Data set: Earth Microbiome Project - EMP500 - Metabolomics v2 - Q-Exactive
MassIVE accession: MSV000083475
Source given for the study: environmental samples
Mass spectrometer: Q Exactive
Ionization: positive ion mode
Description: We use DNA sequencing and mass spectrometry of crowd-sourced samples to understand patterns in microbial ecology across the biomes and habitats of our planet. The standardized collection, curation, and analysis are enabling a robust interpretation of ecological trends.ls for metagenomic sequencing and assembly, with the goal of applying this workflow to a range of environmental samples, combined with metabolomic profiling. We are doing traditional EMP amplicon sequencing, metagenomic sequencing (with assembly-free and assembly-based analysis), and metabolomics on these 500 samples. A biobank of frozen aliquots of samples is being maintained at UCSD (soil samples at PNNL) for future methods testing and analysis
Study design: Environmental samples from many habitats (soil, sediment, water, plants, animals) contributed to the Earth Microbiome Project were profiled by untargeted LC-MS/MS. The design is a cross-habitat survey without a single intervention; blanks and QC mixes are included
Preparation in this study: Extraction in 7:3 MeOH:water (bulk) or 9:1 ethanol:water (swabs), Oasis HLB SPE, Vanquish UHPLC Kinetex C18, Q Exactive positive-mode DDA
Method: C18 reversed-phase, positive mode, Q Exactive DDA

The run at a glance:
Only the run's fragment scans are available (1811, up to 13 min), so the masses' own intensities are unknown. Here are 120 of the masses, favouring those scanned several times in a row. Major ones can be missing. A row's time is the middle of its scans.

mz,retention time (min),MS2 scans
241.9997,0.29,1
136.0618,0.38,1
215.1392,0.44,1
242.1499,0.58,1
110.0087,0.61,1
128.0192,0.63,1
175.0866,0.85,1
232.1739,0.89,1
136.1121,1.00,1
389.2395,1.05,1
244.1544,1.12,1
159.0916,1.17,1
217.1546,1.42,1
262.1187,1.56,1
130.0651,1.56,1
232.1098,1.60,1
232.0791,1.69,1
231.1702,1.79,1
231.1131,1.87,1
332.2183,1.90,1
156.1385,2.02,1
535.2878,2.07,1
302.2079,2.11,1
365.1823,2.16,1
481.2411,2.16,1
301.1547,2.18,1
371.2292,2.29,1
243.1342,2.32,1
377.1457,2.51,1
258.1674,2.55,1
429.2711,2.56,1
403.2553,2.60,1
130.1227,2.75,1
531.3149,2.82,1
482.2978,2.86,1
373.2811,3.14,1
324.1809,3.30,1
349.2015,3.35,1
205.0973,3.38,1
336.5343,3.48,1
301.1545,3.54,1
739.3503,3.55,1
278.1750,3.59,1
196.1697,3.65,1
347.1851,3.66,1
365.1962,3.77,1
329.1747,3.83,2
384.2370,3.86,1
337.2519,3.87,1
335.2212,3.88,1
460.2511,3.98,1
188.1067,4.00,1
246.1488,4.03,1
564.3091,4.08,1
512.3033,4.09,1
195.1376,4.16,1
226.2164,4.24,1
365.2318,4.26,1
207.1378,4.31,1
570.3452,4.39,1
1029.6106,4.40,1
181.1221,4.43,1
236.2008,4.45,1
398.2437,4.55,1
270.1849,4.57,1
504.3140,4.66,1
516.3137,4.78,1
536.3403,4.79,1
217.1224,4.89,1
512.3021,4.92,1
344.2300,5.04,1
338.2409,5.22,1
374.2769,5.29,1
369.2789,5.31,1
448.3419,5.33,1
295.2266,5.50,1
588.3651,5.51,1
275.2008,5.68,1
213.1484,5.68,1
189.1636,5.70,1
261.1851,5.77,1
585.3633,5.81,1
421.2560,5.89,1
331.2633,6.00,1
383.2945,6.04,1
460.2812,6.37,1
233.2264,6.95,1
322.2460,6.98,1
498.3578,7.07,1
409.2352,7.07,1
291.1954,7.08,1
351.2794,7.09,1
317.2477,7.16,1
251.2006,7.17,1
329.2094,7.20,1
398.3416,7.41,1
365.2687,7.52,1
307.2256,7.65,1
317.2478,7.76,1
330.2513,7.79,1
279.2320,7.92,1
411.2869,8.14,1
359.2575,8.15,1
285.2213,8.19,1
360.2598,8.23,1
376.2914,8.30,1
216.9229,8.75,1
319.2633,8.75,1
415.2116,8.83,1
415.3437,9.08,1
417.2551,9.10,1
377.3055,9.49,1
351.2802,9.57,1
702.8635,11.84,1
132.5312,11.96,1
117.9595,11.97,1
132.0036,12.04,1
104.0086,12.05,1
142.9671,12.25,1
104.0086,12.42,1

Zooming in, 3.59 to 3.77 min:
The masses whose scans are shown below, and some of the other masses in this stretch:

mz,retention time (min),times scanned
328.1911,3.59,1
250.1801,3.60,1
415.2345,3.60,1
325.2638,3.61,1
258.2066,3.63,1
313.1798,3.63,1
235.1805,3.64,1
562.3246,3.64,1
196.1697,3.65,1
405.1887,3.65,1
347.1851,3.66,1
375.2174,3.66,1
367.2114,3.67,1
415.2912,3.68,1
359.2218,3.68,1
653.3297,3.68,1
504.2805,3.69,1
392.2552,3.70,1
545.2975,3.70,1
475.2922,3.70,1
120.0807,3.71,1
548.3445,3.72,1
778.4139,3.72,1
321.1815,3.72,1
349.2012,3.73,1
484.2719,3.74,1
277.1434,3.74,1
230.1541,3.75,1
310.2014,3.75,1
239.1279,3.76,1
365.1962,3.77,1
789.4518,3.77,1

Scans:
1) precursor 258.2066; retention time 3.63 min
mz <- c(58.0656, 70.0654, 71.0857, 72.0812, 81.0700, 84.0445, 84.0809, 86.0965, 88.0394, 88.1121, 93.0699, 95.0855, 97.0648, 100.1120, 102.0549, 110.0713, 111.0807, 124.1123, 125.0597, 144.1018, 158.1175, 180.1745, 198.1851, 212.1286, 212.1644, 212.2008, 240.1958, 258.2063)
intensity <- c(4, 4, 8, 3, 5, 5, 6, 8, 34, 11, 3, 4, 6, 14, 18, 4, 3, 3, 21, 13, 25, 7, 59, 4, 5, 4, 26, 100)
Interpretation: The ion is C14H28NO3+.
Peak formulas, by exact mass: 58.0656 C3H8N+ | 70.0654 C4H8N+ (loss of C10H20O3) | 71.0857 C5H11+ (loss of C9H17NO3) | 72.0812 C4H10N+ (loss of C10H18O3) | 81.0700 C6H9+ (loss of C8H19NO3) | 84.0445 C4H6NO+ (loss of C10H22O2) | 84.0809 C5H10N+ (loss of C9H18O3) | 86.0965 C5H12N+ (loss of C9H16O3) | 88.0394 C3H6NO2+ (loss of C11H22O) | 88.1121 C5H14N+ (loss of C9H14O3) | 93.0699 C7H9+ | 95.0855 C7H11+ (loss of C7H17NO3) | 97.0648 C6H9O+ (loss of C8H19NO2) | 100.1120 C6H14N+ (loss of C8H14O3) | 102.0549 C4H8NO2+ (loss of C10H20O) | 111.0807 C7H11O+ (loss of C7H17NO2) | 124.1123 C8H14N+ (loss of C6H14O3) | 125.0597 C7H9O2+ | 144.1018 C7H14NO2+ (loss of C7H14O) | 158.1175 C8H16NO2+ (loss of C6H12O) | 180.1745 C12H22N+ (loss of C2H6O3) | 198.1851 C12H24NO+ (loss of C2H4O2) | 212.1644 C12H22NO2+ (loss of C2H6O) | 212.2008 C13H26NO+ (loss of CH2O2) | 240.1958 C14H26NO2+ (loss of H2O) | 258.2063 precursor

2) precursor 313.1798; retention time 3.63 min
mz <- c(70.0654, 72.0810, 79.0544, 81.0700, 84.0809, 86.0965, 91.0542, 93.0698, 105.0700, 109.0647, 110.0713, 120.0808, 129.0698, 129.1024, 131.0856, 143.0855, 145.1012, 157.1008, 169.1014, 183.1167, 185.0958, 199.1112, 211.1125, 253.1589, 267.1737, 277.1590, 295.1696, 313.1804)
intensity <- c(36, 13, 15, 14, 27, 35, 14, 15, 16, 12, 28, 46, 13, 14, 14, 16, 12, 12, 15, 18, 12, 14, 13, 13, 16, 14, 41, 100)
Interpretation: Losses from the precursor: H2O to 295.1696, 2 H2O to 277.1590, CH2O2 to 267.1737, C2H4O2 to 253.1589. Low-mass fragments fit 169.1014 C13H13+, 157.1008 C12H13+, 143.0855 C11H11+, 129.1024 C6H13N2O+, 129.0698 C10H9+, 120.0808 C8H10N+, 110.0713 C5H8N3+, 109.0647 C7H9O+, 105.0700 C8H9+, 93.0698 C7H9+, 91.0542 C7H7+, 86.0965 C5H12N+, 84.0809 C5H10N+, 81.0700 C6H9+, 79.0544 C6H7+, 72.0810 C4H10N+, 70.0654 C4H8N+.

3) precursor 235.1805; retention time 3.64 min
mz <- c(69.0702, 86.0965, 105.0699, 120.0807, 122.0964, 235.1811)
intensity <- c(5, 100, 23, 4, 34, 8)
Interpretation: C14H23N2O+; most likely C14H22N2O as [M+H]+. No structure assigned. Class: Carboxylic acids and derivatives.
Peak formulas, by exact mass: 69.0702 C5H9+ (loss of C9H14N2O) | 86.0965 C5H12N+ (loss of C9H11NO) | 105.0699 C8H9+ (loss of C6H14N2O) | 120.0807 C8H10N+ (loss of C6H13NO) | 122.0964 C8H12N+ (loss of C6H11NO) | 235.1811 precursor

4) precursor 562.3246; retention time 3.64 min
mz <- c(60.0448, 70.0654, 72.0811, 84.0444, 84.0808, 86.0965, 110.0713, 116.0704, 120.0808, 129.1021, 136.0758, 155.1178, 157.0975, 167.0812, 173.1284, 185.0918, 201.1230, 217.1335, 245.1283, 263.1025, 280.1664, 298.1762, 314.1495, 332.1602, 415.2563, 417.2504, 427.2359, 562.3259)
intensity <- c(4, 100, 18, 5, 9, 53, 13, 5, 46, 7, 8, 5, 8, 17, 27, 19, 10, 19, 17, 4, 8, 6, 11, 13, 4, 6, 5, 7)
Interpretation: C28H44N5O7+; most likely C28H43N5O7 as [M+H]+. No structure assigned. Class: Polypeptides.
Candidates for C28H43N5O7 [M+H]+, with the chance of each: CCC(C)C(NC(=O)C(CO)NC(=O)C1CCCN1C(=O)C(N)Cc1ccccc1)C(=O)NC(C(=O)O)C(C)C (in silico) 0.19 | other 0.81
Peak formulas, by exact mass: 60.0448 C2H6NO+ | 70.0654 C4H8N+ | 72.0811 C4H10N+ | 84.0444 C4H6NO+ | 84.0808 C5H10N+ | 86.0965 C5H12N+ | 110.0713 C5H8N3+ | 116.0704 C5H10NO2+ | 120.0808 C8H10N+ | 129.1021 C6H13N2O+ | 136.0758 C8H10NO+ | 155.1178 C8H15N2O+ | 157.0975 C7H13N2O2+ | 167.0812 C8H11N2O2+ | 173.1284 C8H17N2O2+ | 185.0918 C8H13N2O3+ | 201.1230 C9H17N2O3+ | 217.1335 C13H17N2O+ | 245.1283 C14H17N2O2+ | 280.1664 C14H22N3O3+ | 298.1762 C14H24N3O4+ | 314.1495 C17H20N3O3+ | 332.1602 C17H22N3O4+ | 417.2504 C22H33N4O4+ (loss of C6H11NO3) | 562.3259 precursor

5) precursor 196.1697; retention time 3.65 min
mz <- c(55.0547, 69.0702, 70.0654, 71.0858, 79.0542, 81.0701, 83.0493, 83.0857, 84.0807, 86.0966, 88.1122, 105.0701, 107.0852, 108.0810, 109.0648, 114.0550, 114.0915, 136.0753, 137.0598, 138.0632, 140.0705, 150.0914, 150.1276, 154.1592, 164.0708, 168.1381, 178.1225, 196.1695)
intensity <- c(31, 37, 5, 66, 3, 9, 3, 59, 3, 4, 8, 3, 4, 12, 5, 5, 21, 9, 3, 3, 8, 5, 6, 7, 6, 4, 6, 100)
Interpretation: The ion is C12H22NO+.
Peak formulas, by exact mass: 55.0547 C4H7+ (loss of C8H15NO) | 69.0702 C5H9+ (loss of C7H13NO) | 70.0654 C4H8N+ (loss of C8H14O) | 71.0858 C5H11+ (loss of C7H11NO) | 79.0542 C6H7+ (loss of C6H15NO) | 81.0701 C6H9+ (loss of C6H13NO) | 83.0493 C5H7O+ (loss of C7H15N) | 83.0857 C6H11+ (loss of C6H11NO) | 84.0807 C5H10N+ (loss of C7H12O) | 86.0966 C5H12N+ (loss of C7H10O) | 88.1122 C5H14N+ (loss of C7H8O) | 105.0701 C8H9+ | 107.0852 C8H11+ (loss of C4H11NO) | 108.0810 C7H10N+ (loss of C5H12O) | 109.0648 C7H9O+ (loss of C5H13N) | 114.0915 C6H12NO+ (loss of C6H10) | 150.1276 C10H16N+ (loss of C2H6O) | 154.1592 C10H20N+ (loss of C2H2O) | 168.1381 C10H18NO+ (loss of C2H4) | 196.1695 precursor

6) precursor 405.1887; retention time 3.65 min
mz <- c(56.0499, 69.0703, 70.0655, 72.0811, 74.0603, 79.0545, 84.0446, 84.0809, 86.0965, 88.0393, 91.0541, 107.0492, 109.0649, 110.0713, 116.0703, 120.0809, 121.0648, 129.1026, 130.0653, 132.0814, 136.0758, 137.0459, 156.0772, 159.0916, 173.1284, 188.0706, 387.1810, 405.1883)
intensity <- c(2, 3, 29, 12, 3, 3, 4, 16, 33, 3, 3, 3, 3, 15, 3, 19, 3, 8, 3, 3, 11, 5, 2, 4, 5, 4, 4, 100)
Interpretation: Low-mass fragments fit 173.1284 C8H17N2O2+, 159.0916 C10H11N2+, 156.0772 C6H10N3O2+, 137.0459 C5H5N4O+, 136.0758 C8H10NO+, 130.0653 C9H8N+, 129.1026 C6H13N2O+, 121.0648 C8H9O+, 120.0809 C8H10N+, 116.0703 C5H10NO2+, 110.0713 C5H8N3+, 109.0649 C7H9O+, 107.0492 C7H7O+, 91.0541 C7H7+, 88.0393 C3H6NO2+, 86.0965 C5H12N+, 84.0809 C5H10N+, 84.0446 C4H6NO+, 79.0545 C6H7+, 74.0603 C3H8NO+, 72.0811 C4H10N+, 70.0655 C4H8N+, 69.0703 C5H9+, 56.0499 C3H6N+. Tentative formulas, best first: C18H25N6O5+ 0.30.

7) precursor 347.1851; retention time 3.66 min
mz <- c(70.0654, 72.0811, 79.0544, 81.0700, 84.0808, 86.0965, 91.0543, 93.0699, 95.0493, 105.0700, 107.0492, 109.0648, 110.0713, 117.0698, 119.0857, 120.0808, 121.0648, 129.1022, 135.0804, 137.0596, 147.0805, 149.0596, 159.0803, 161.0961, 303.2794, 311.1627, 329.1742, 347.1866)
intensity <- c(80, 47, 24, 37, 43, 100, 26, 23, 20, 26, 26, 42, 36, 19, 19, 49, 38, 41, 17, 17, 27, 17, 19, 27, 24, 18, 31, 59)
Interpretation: Losses from the precursor: H2O to 329.1742, 2 H2O to 311.1627. Low-mass fragments fit 135.0804 C9H11O+, 129.1022 C6H13N2O+, 121.0648 C8H9O+, 120.0808 C8H10N+, 119.0857 C9H11+, 117.0698 C9H9+, 110.0713 C5H8N3+, 109.0648 C7H9O+, 107.0492 C7H7O+, 105.0700 C8H9+, 95.0493 C6H7O+, 93.0699 C7H9+, 91.0543 C7H7+, 86.0965 C5H12N+, 84.0808 C5H10N+, 81.0700 C6H9+, 79.0544 C6H7+, 72.0811 C4H10N+, 70.0654 C4H8N+.

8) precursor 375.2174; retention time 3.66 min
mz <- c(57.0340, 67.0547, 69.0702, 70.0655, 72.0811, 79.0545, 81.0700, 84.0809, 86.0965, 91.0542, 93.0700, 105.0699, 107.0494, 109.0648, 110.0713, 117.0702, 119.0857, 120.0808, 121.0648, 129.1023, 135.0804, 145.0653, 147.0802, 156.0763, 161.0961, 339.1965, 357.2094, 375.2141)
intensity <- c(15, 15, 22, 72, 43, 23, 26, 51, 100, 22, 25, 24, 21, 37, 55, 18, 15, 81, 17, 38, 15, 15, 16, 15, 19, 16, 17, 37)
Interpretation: Losses from the precursor: 2 H2O to 339.1965. Low-mass fragments fit 156.0763 C6H10N3O2+, 135.0804 C9H11O+, 129.1023 C6H13N2O+, 121.0648 C8H9O+, 120.0808 C8H10N+, 119.0857 C9H11+, 117.0702 C9H9+, 110.0713 C5H8N3+, 109.0648 C7H9O+, 107.0494 C7H7O+, 105.0699 C8H9+, 93.0700 C7H9+, 91.0542 C7H7+, 86.0965 C5H12N+, 84.0809 C5H10N+, 81.0700 C6H9+, 79.0545 C6H7+, 72.0811 C4H10N+, 70.0655 C4H8N+, 69.0702 C5H9+, 67.0547 C5H7+, 57.0340 C3H5O+. Tentative formulas, best first: C23H27N4O+ 0.40.

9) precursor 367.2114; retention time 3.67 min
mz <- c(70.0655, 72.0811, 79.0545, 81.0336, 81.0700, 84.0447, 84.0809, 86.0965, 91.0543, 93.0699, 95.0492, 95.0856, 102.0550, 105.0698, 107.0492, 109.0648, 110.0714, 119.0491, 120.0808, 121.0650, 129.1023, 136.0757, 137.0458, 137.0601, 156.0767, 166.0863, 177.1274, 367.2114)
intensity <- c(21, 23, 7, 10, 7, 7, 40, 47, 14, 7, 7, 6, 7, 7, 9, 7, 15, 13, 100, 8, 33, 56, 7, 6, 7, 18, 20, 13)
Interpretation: Low-mass fragments fit 166.0863 C9H12NO2+, 156.0767 C6H10N3O2+, 137.0601 C8H9O2+, 137.0458 C5H5N4O+, 136.0757 C8H10NO+, 129.1023 C6H13N2O+, 121.0650 C8H9O+, 120.0808 C8H10N+, 110.0714 C5H8N3+, 109.0648 C7H9O+, 107.0492 C7H7O+, 105.0698 C8H9+, 102.0550 C4H8NO2+, 95.0856 C7H11+, 95.0492 C6H7O+, 93.0699 C7H9+, 91.0543 C7H7+, 86.0965 C5H12N+, 84.0809 C5H10N+, 84.0447 C4H6NO+, 81.0700 C6H9+, 81.0336 C5H5O+, 79.0545 C6H7+, 72.0811 C4H10N+, 70.0655 C4H8N+.

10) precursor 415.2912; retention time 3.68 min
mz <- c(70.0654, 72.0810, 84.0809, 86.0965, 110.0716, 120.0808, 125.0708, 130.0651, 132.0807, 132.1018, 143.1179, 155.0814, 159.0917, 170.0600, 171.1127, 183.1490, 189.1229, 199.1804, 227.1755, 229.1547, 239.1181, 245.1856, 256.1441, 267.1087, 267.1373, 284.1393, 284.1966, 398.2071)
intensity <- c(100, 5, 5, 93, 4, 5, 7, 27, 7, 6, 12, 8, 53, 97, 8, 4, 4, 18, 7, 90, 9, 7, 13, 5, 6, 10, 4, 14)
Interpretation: C20H39N4O5+; most likely C20H38N4O5 as [M+H]+. No structure assigned.
Peak formulas, by exact mass: 70.0654 C4H8N+ | 72.0810 C4H10N+ | 84.0809 C5H10N+ | 86.0965 C5H12N+ | 120.0808 C8H10N+ | 125.0708 C6H9N2O+ | 130.0651 C9H8N+ | 132.0807 C9H10N+ | 132.1018 C6H14NO2+ | 143.1179 C7H15N2O+ | 155.0814 C7H11N2O2+ | 159.0917 C10H11N2+ | 170.0600 C11H8NO+ | 171.1127 C8H15N2O2+ | 183.1490 C10H19N2O+ | 189.1229 C8H17N2O3+ | 199.1804 C11H23N2O+ | 227.1755 C12H23N2O2+ (loss of C8H16N2O3) | 229.1547 C11H21N2O3+ (loss of C9H18N2O2) | 245.1856 C12H25N2O3+ (loss of C8H14N2O2) | 284.1966 C14H26N3O3+ (loss of C6H13NO2)

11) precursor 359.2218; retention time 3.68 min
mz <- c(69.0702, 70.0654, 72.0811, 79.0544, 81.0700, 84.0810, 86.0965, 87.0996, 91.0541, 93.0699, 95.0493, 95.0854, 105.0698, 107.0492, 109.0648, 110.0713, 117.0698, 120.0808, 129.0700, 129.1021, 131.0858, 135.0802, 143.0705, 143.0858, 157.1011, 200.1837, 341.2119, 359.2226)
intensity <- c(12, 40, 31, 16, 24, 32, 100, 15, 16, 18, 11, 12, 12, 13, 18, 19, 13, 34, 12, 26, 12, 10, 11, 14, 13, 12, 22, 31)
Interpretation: Losses from the precursor: H2O to 341.2119. Low-mass fragments fit 157.1011 C12H13+, 143.0858 C11H11+, 143.0705 C7H11O3+, 135.0802 C9H11O+, 129.1021 C6H13N2O+, 129.0700 C10H9+, 120.0808 C8H10N+, 117.0698 C9H9+, 110.0713 C5H8N3+, 109.0648 C7H9O+, 107.0492 C7H7O+, 105.0698 C8H9+, 95.0854 C7H11+, 95.0493 C6H7O+, 93.0699 C7H9+, 91.0541 C7H7+, 86.0965 C5H12N+, 84.0810 C5H10N+, 81.0700 C6H9+, 79.0544 C6H7+, 72.0811 C4H10N+, 70.0654 C4H8N+, 69.0702 C5H9+.

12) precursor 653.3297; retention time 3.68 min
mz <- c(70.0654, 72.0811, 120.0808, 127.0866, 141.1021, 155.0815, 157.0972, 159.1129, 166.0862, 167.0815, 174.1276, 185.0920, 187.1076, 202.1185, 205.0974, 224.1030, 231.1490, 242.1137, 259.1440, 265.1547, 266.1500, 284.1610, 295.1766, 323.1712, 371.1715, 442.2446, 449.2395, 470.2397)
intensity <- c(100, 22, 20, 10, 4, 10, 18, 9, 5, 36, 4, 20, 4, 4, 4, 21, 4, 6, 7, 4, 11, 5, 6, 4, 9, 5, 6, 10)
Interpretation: C33H45N6O8+; most likely C33H44N6O8 as [M+H]+. No structure assigned. Class: Carboxylic acids and derivatives.
Candidates for C33H44N6O8 [M+H]+, with the chance of each: CC(C)C(NC(=O)C(CO)NC(=O)C1CCCN1C(=O)CNC(=O)C(N)Cc1ccccc1)C(=O)NC(Cc1ccccc1)C(=O)O (in silico) 0.20 | other 0.80
Peak formulas, by exact mass: 70.0654 C4H8N+ | 72.0811 C4H10N+ | 120.0808 C8H10N+ | 127.0866 C6H11N2O+ | 155.0815 C7H11N2O2+ | 157.0972 C7H13N2O2+ | 159.1129 C7H15N2O2+ | 166.0862 C9H12NO2+ | 167.0815 C8H11N2O2+ | 185.0920 C8H13N2O3+ | 187.1076 C8H15N2O3+ | 205.0974 C11H13N2O2+ | 224.1030 C10H14N3O3+ | 242.1137 C10H16N3O4+ | 259.1440 C15H19N2O2+ | 266.1500 C13H20N3O3+ | 284.1610 C13H22N3O4+ | 295.1766 C14H23N4O3+ | 323.1712 C15H23N4O4+ | 371.1715 C19H23N4O4+ | 449.2395 C22H33N4O6+ | 470.2397 C24H32N5O5+ (loss of C9H13NO3)

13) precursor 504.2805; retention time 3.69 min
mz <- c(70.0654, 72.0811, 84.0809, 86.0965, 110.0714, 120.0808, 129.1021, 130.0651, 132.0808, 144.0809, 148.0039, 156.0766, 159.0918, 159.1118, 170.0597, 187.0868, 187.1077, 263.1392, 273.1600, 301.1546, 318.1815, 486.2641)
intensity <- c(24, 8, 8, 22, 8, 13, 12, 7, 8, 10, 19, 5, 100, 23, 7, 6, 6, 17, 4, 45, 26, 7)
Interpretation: C25H38N5O6+; most likely C25H37N5O6 as [M+H]+. No structure assigned. Class: Polypeptides.
Candidates for C25H37N5O6 [M+H]+, with the chance of each: CCC(C)C(NC(=O)C(Cc1c[nH]c2ccccc12)NC(=O)C(NC(=O)C(N)CO)C(C)C)C(=O)O (in silico) 0.08 | CC(C)CC(NC(=O)C(Cc1c[nH]c2ccccc12)NC(=O)C(NC(=O)C(N)CO)C(C)C)C(=O)O (in silico) 0.04 | other 0.88
Peak formulas, by exact mass: 70.0654 C4H8N+ | 72.0811 C4H10N+ | 84.0809 C5H10N+ | 86.0965 C5H12N+ | 110.0714 C5H8N3+ | 120.0808 C8H10N+ | 129.1021 C6H13N2O+ | 130.0651 C9H8N+ | 132.0808 C9H10N+ | 144.0809 C10H10N+ | 156.0766 C6H10N3O2+ | 159.0918 C10H11N2+ | 170.0597 C11H8NO+ | 187.0868 C11H11N2O+ | 187.1077 C8H15N2O3+ | 263.1392 C14H19N2O3+ | 273.1600 C16H21N2O2+ | 301.1546 C17H21N2O3+ | 318.1815 C17H24N3O3+ (loss of C8H14N2O3)

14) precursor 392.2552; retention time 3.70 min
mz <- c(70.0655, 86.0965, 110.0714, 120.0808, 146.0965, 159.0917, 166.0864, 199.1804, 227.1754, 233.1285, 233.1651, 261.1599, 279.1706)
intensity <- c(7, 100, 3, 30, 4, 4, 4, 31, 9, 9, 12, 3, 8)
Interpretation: C21H34N3O4+; most likely C21H33N3O4 as [M+H]+. No structure assigned. Class: Polypeptides.
Candidates for C21H33N3O4 [M+H]+, with the chance of each: Leu-Leu-Phe, CC(C)CC(N)C(=O)NC(CC(C)C)C(=O)NC(Cc1ccccc1)C(=O)O 0.14 | Ile-Leu-Phe, CCC(C)C(N)C(=O)NC(CC(C)C)C(=O)NC(Cc1ccccc1)C(=O)O 0.05 | Ile-Ile-Phe, CCC(C)C(N)C(=O)NC(C(=O)NC(Cc1ccccc1)C(=O)O)C(C)CC 0.04 | Leu-Ile-Phe, CCC(C)C(NC(=O)C(N)CC(C)C)C(=O)NC(Cc1ccccc1)C(=O)O 0.03 | other 0.74
Peak formulas, by exact mass: 70.0655 C4H8N+ | 86.0965 C5H12N+ | 120.0808 C8H10N+ | 146.0965 C10H12N+ | 199.1804 C11H23N2O+ (loss of C10H11NO3) | 227.1754 C12H23N2O2+ (loss of C9H11NO2) | 233.1285 C13H17N2O2+ (loss of C8H17NO2) | 233.1651 C14H21N2O+ (loss of C7H13NO3) | 279.1706 C15H23N2O3+ (loss of C6H11NO)

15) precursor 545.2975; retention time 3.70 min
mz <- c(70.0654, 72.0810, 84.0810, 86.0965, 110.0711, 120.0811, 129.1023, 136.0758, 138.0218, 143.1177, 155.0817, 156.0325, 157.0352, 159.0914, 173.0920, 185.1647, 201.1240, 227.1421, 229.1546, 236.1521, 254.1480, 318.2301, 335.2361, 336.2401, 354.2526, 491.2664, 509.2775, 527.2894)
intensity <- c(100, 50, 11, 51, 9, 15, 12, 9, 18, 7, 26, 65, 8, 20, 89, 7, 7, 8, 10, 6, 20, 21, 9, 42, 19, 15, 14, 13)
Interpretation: Best ion formula, uncertain: C28H41N4O7+. Another ion of the same compound would help confirm this.
Peak formulas, by exact mass: 70.0654 C4H8N+ | 72.0810 C4H10N+ | 84.0810 C5H10N+ | 86.0965 C5H12N+ | 110.0711 C5H8N3+ | 120.0811 C8H10N+ | 129.1023 C6H13N2O+ | 136.0758 C8H10NO+ | 143.1177 C7H15N2O+ | 155.0817 C7H11N2O2+ | 159.0914 C10H11N2+ | 173.0920 C7H13N2O3+ | 185.1647 C10H21N2O+ | 201.1240 C9H17N2O3+ | 229.1546 C11H21N2O3+ | 318.2301 C19H30N2O2+• | 335.2361 C24H31O+ | 336.2401 C19H32N2O3+• | 491.2664 C28H35N4O4+ (loss of 3 H2O)

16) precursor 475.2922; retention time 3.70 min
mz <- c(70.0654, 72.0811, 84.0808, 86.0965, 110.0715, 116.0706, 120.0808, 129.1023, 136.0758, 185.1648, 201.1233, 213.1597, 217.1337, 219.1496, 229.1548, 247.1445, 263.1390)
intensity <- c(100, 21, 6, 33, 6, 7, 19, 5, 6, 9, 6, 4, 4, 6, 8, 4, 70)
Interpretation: Best ion formula, uncertain: C25H39N4O5+. Another ion of the same compound would help confirm this.
Peak formulas, by exact mass: 70.0654 C4H8N+ | 72.0811 C4H10N+ | 84.0808 C5H10N+ | 86.0965 C5H12N+ | 110.0715 C5H8N3+ | 116.0706 C5H10NO2+ | 120.0808 C8H10N+ | 129.1023 C6H13N2O+ | 136.0758 C8H10NO+ | 185.1648 C10H21N2O+ | 201.1233 C9H17N2O3+ | 213.1597 C11H21N2O2+ | 217.1337 C13H17N2O+ | 219.1496 C13H19N2O+ | 229.1548 C11H21N2O3+ | 263.1390 C14H19N2O3+

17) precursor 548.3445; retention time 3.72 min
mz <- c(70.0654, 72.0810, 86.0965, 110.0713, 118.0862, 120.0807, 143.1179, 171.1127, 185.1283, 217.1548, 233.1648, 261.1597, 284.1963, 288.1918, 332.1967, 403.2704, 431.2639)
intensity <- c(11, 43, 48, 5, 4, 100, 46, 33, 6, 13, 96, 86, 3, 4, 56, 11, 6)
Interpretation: C28H46N5O6+; most likely C28H45N5O6 as [M+H]+. No structure assigned. Class: Carboxylic acids and derivatives.
Candidates for C28H45N5O6 [M+H]+, with the chance of each: CC(C)CC(NC(=O)C(N)Cc1ccccc1)C(=O)NC(C)C(=O)NC(C(=O)NC(C(=O)O)C(C)C)C(C)C (in silico) 0.13 | other 0.87
Peak formulas, by exact mass: 70.0654 C4H8N+ | 72.0810 C4H10N+ | 86.0965 C5H12N+ | 110.0713 C5H8N3+ | 118.0862 C5H12NO2+ | 120.0807 C8H10N+ | 143.1179 C7H15N2O+ | 171.1127 C8H15N2O2+ | 185.1283 C9H17N2O2+ | 217.1548 C10H21N2O3+ | 233.1648 C14H21N2O+ | 261.1597 C15H21N2O2+ | 332.1967 C18H26N3O3+ | 403.2704 C22H35N4O3+ (loss of C6H11NO3) | 431.2639 C23H35N4O4+ (loss of C5H11NO2)

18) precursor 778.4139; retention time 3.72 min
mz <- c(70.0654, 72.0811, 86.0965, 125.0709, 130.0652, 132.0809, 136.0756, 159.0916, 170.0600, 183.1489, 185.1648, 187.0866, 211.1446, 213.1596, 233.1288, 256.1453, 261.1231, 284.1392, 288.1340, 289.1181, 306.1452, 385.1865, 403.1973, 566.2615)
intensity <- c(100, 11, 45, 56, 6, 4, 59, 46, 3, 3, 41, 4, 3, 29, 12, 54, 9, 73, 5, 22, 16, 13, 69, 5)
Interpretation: C40H56N7O9+; most likely C40H55N7O9 as [M+H]+. No structure assigned. Class: Polypeptides.
Candidates for C40H55N7O9 [M+H]+, with the chance of each: CCC(C)C(N)C(=O)NC(C(=O)NC(Cc1ccc(O)cc1)C(=O)N1CCCC1C(=O)NC(Cc1c[nH]c2ccccc12)C(=O)NC(C(=O)O)C(C)O)C(C)C 0.11 | CC(C)CC(N)C(=O)NC(C(=O)NC(Cc1ccc(O)cc1)C(=O)N1CCCC1C(=O)NC(Cc1c[nH]c2ccccc12)C(=O)NC(C(=O)O)C(C)O)C(C)C (in silico) 0.05 | other 0.84
Peak formulas, by exact mass: 70.0654 C4H8N+ | 72.0811 C4H10N+ | 86.0965 C5H12N+ | 125.0709 C6H9N2O+ | 130.0652 C9H8N+ | 136.0756 C8H10NO+ | 159.0916 C10H11N2+ | 185.1648 C10H21N2O+ | 187.0866 C11H11N2O+ | 213.1596 C11H21N2O2+ | 233.1288 C13H17N2O2+ | 256.1453 C15H18N3O+ | 261.1231 C14H17N2O3+ | 284.1392 C16H18N3O2+ | 288.1340 C15H18N3O3+ | 289.1181 C15H17N2O4+ | 566.2615 C29H36N5O7+

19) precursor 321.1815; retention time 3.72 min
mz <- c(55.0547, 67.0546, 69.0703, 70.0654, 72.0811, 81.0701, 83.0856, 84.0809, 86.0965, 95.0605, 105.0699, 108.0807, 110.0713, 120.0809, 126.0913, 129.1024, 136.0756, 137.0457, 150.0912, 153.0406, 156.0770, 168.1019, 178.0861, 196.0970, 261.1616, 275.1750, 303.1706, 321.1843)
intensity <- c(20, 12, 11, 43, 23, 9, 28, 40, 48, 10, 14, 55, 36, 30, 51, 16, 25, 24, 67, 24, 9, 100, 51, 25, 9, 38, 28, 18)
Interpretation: Best ion formula, uncertain: C17H25N2O4+. Another ion of the same compound would help confirm this.
Peak formulas, by exact mass: 55.0547 C4H7+ | 67.0546 C5H7+ | 69.0703 C5H9+ | 70.0654 C4H8N+ | 72.0811 C4H10N+ | 81.0701 C6H9+ | 83.0856 C6H11+ | 84.0809 C5H10N+ | 86.0965 C5H12N+ | 95.0605 C5H7N2+ | 105.0699 C8H9+ | 108.0807 C7H10N+ | 120.0809 C8H10N+ | 126.0913 C7H12NO+ (loss of C10H13NO3) | 129.1024 C6H13N2O+ (loss of C11H12O3) | 136.0756 C8H10NO+ (loss of C9H15NO3) | 150.0912 C9H12NO+ (loss of C8H13NO3) | 168.1019 C9H14NO2+ (loss of C8H11NO2) | 178.0861 C10H12NO2+ (loss of C7H13NO2) | 196.0970 C10H14NO3+ (loss of C7H11NO) | 275.1750 C16H23N2O2+ (loss of CH2O2) | 303.1706 C17H23N2O3+ (loss of H2O) | 321.1843 precursor

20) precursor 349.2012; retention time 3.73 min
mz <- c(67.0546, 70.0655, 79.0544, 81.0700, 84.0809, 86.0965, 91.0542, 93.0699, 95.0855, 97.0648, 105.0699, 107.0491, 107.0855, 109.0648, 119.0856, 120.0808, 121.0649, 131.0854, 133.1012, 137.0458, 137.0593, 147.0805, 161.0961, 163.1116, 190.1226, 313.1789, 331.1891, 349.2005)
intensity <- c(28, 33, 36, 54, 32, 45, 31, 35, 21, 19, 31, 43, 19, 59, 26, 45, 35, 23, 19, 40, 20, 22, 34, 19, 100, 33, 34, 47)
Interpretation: Losses from the precursor: 2 H2O to 313.1789. Low-mass fragments fit 163.1116 C11H15O+, 137.0458 C5H5N4O+, 121.0649 C8H9O+, 120.0808 C8H10N+, 119.0856 C9H11+, 109.0648 C7H9O+, 107.0855 C8H11+, 107.0491 C7H7O+, 105.0699 C8H9+, 97.0648 C6H9O+, 95.0855 C7H11+, 93.0699 C7H9+, 91.0542 C7H7+, 86.0965 C5H12N+, 84.0809 C5H10N+, 81.0700 C6H9+, 79.0544 C6H7+, 70.0655 C4H8N+, 67.0546 C5H7+.

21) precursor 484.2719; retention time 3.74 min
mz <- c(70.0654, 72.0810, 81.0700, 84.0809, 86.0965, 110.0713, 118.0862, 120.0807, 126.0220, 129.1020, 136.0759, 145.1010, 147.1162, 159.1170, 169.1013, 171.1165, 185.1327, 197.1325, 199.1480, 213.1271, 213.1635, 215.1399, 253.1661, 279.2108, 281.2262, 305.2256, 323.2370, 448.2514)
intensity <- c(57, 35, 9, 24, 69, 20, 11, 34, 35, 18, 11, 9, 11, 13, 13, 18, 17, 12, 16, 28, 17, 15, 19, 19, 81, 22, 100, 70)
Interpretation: Likely CC(CC(=O)NCCS(=O)(=O)O)C1CCC2C3C(O)CC4CC(O)CCC4(C)C3CC(O)C12C or a close isomer (C25H43NO7S, [M+H-H2O]+). Class: Steroids and steroid derivatives.
Candidates, with the chance of each: CC(CC(=O)NCCS(=O)(=O)O)C1CCC2C3C(O)CC4CC(O)CCC4(C)C3CC(O)C12C as [M+H-H2O]+ 0.21 | CC(CC(=O)NCCS(=O)(=O)O)C1C=CC2C3C(O)CC4CC(O)CCC4(C)C3CCC12C as [M+H]+ (in silico) 0.03 | other 0.76
Peak formulas, by exact mass: 70.0654 C4H8N+ | 72.0810 C4H10N+ | 81.0700 C6H9+ | 84.0809 C5H10N+ | 86.0965 C5H12N+ | 118.0862 C5H12NO2+ | 120.0807 C8H10N+ | 126.0220 C2H8NO3S+ | 136.0759 C8H10NO+ | 147.1162 C11H15+ | 159.1170 C12H15+ | 169.1013 C13H13+ | 171.1165 C13H15+ | 185.1327 C14H17+ | 197.1325 C15H17+ | 199.1480 C15H19+ | 213.1271 C15H17O+ | 213.1635 C16H21+ | 281.2262 C21H29+ | 305.2256 C23H29+ | 323.2370 C23H31O+ | 448.2514 C25H38NO4S+ (loss of 2 H2O)

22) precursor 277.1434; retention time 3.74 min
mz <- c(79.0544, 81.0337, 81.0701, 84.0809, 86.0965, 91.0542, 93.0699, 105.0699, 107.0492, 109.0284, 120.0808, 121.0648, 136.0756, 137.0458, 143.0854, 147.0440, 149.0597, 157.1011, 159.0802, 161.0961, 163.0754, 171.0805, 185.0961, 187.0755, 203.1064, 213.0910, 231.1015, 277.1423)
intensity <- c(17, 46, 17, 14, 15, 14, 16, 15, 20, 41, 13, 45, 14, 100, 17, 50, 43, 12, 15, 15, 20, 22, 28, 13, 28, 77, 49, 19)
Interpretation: Losses from the precursor: C2H6O to 231.1015. Low-mass fragments fit 157.1011 C12H13+, 143.0854 C11H11+, 121.0648 C8H9O+, 120.0808 C8H10N+, 109.0284 C6H5O2+, 107.0492 C7H7O+, 105.0699 C8H9+, 93.0699 C7H9+, 91.0542 C7H7+, 86.0965 C5H12N+, 84.0809 C5H10N+, 81.0701 C6H9+, 81.0337 C5H5O+, 79.0544 C6H7+.

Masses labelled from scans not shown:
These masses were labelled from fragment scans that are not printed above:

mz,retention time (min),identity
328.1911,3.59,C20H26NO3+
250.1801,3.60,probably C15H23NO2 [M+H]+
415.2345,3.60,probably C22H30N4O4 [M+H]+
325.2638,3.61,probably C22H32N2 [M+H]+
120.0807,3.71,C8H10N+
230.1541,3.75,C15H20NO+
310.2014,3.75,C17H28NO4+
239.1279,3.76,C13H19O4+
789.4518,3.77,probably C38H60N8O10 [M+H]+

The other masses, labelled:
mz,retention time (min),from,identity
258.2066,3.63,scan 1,C14H28NO3+
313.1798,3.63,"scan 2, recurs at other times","not assigned (perhaps background, or a peak's tail)"
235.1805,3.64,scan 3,probably C14H22N2O [M+H]+
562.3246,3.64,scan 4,probably C28H43N5O7 [M+H]+
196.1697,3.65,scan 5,C12H22NO+
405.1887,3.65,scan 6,not assigned
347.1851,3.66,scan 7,not assigned
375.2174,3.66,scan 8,not assigned
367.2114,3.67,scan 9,not assigned
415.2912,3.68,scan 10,probably C20H38N4O5 [M+H]+
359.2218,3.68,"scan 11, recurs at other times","not assigned (perhaps background, or a peak's tail)"
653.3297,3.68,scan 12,probably C33H44N6O8 [M+H]+
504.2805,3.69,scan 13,probably C25H37N5O6 [M+H]+
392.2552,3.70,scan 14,probably C21H33N3O4 [M+H]+
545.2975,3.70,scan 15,tentatively C28H41N4O7+
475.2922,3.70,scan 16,tentatively C25H39N4O5+
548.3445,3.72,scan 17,probably C28H45N5O6 [M+H]+
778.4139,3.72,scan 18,probably C40H55N7O9 [M+H]+
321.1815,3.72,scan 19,tentatively C17H25N2O4+
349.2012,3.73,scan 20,not assigned
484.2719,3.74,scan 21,"likely CC(CC(=O)NCCS(=O)(=O)O)C1CCC2C3C(O)CC4CC(O)CCC4(C)C3CC(O)C12C or an isomer, C25H43NO7S [M+H-H2O]+"
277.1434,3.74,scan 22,not assigned
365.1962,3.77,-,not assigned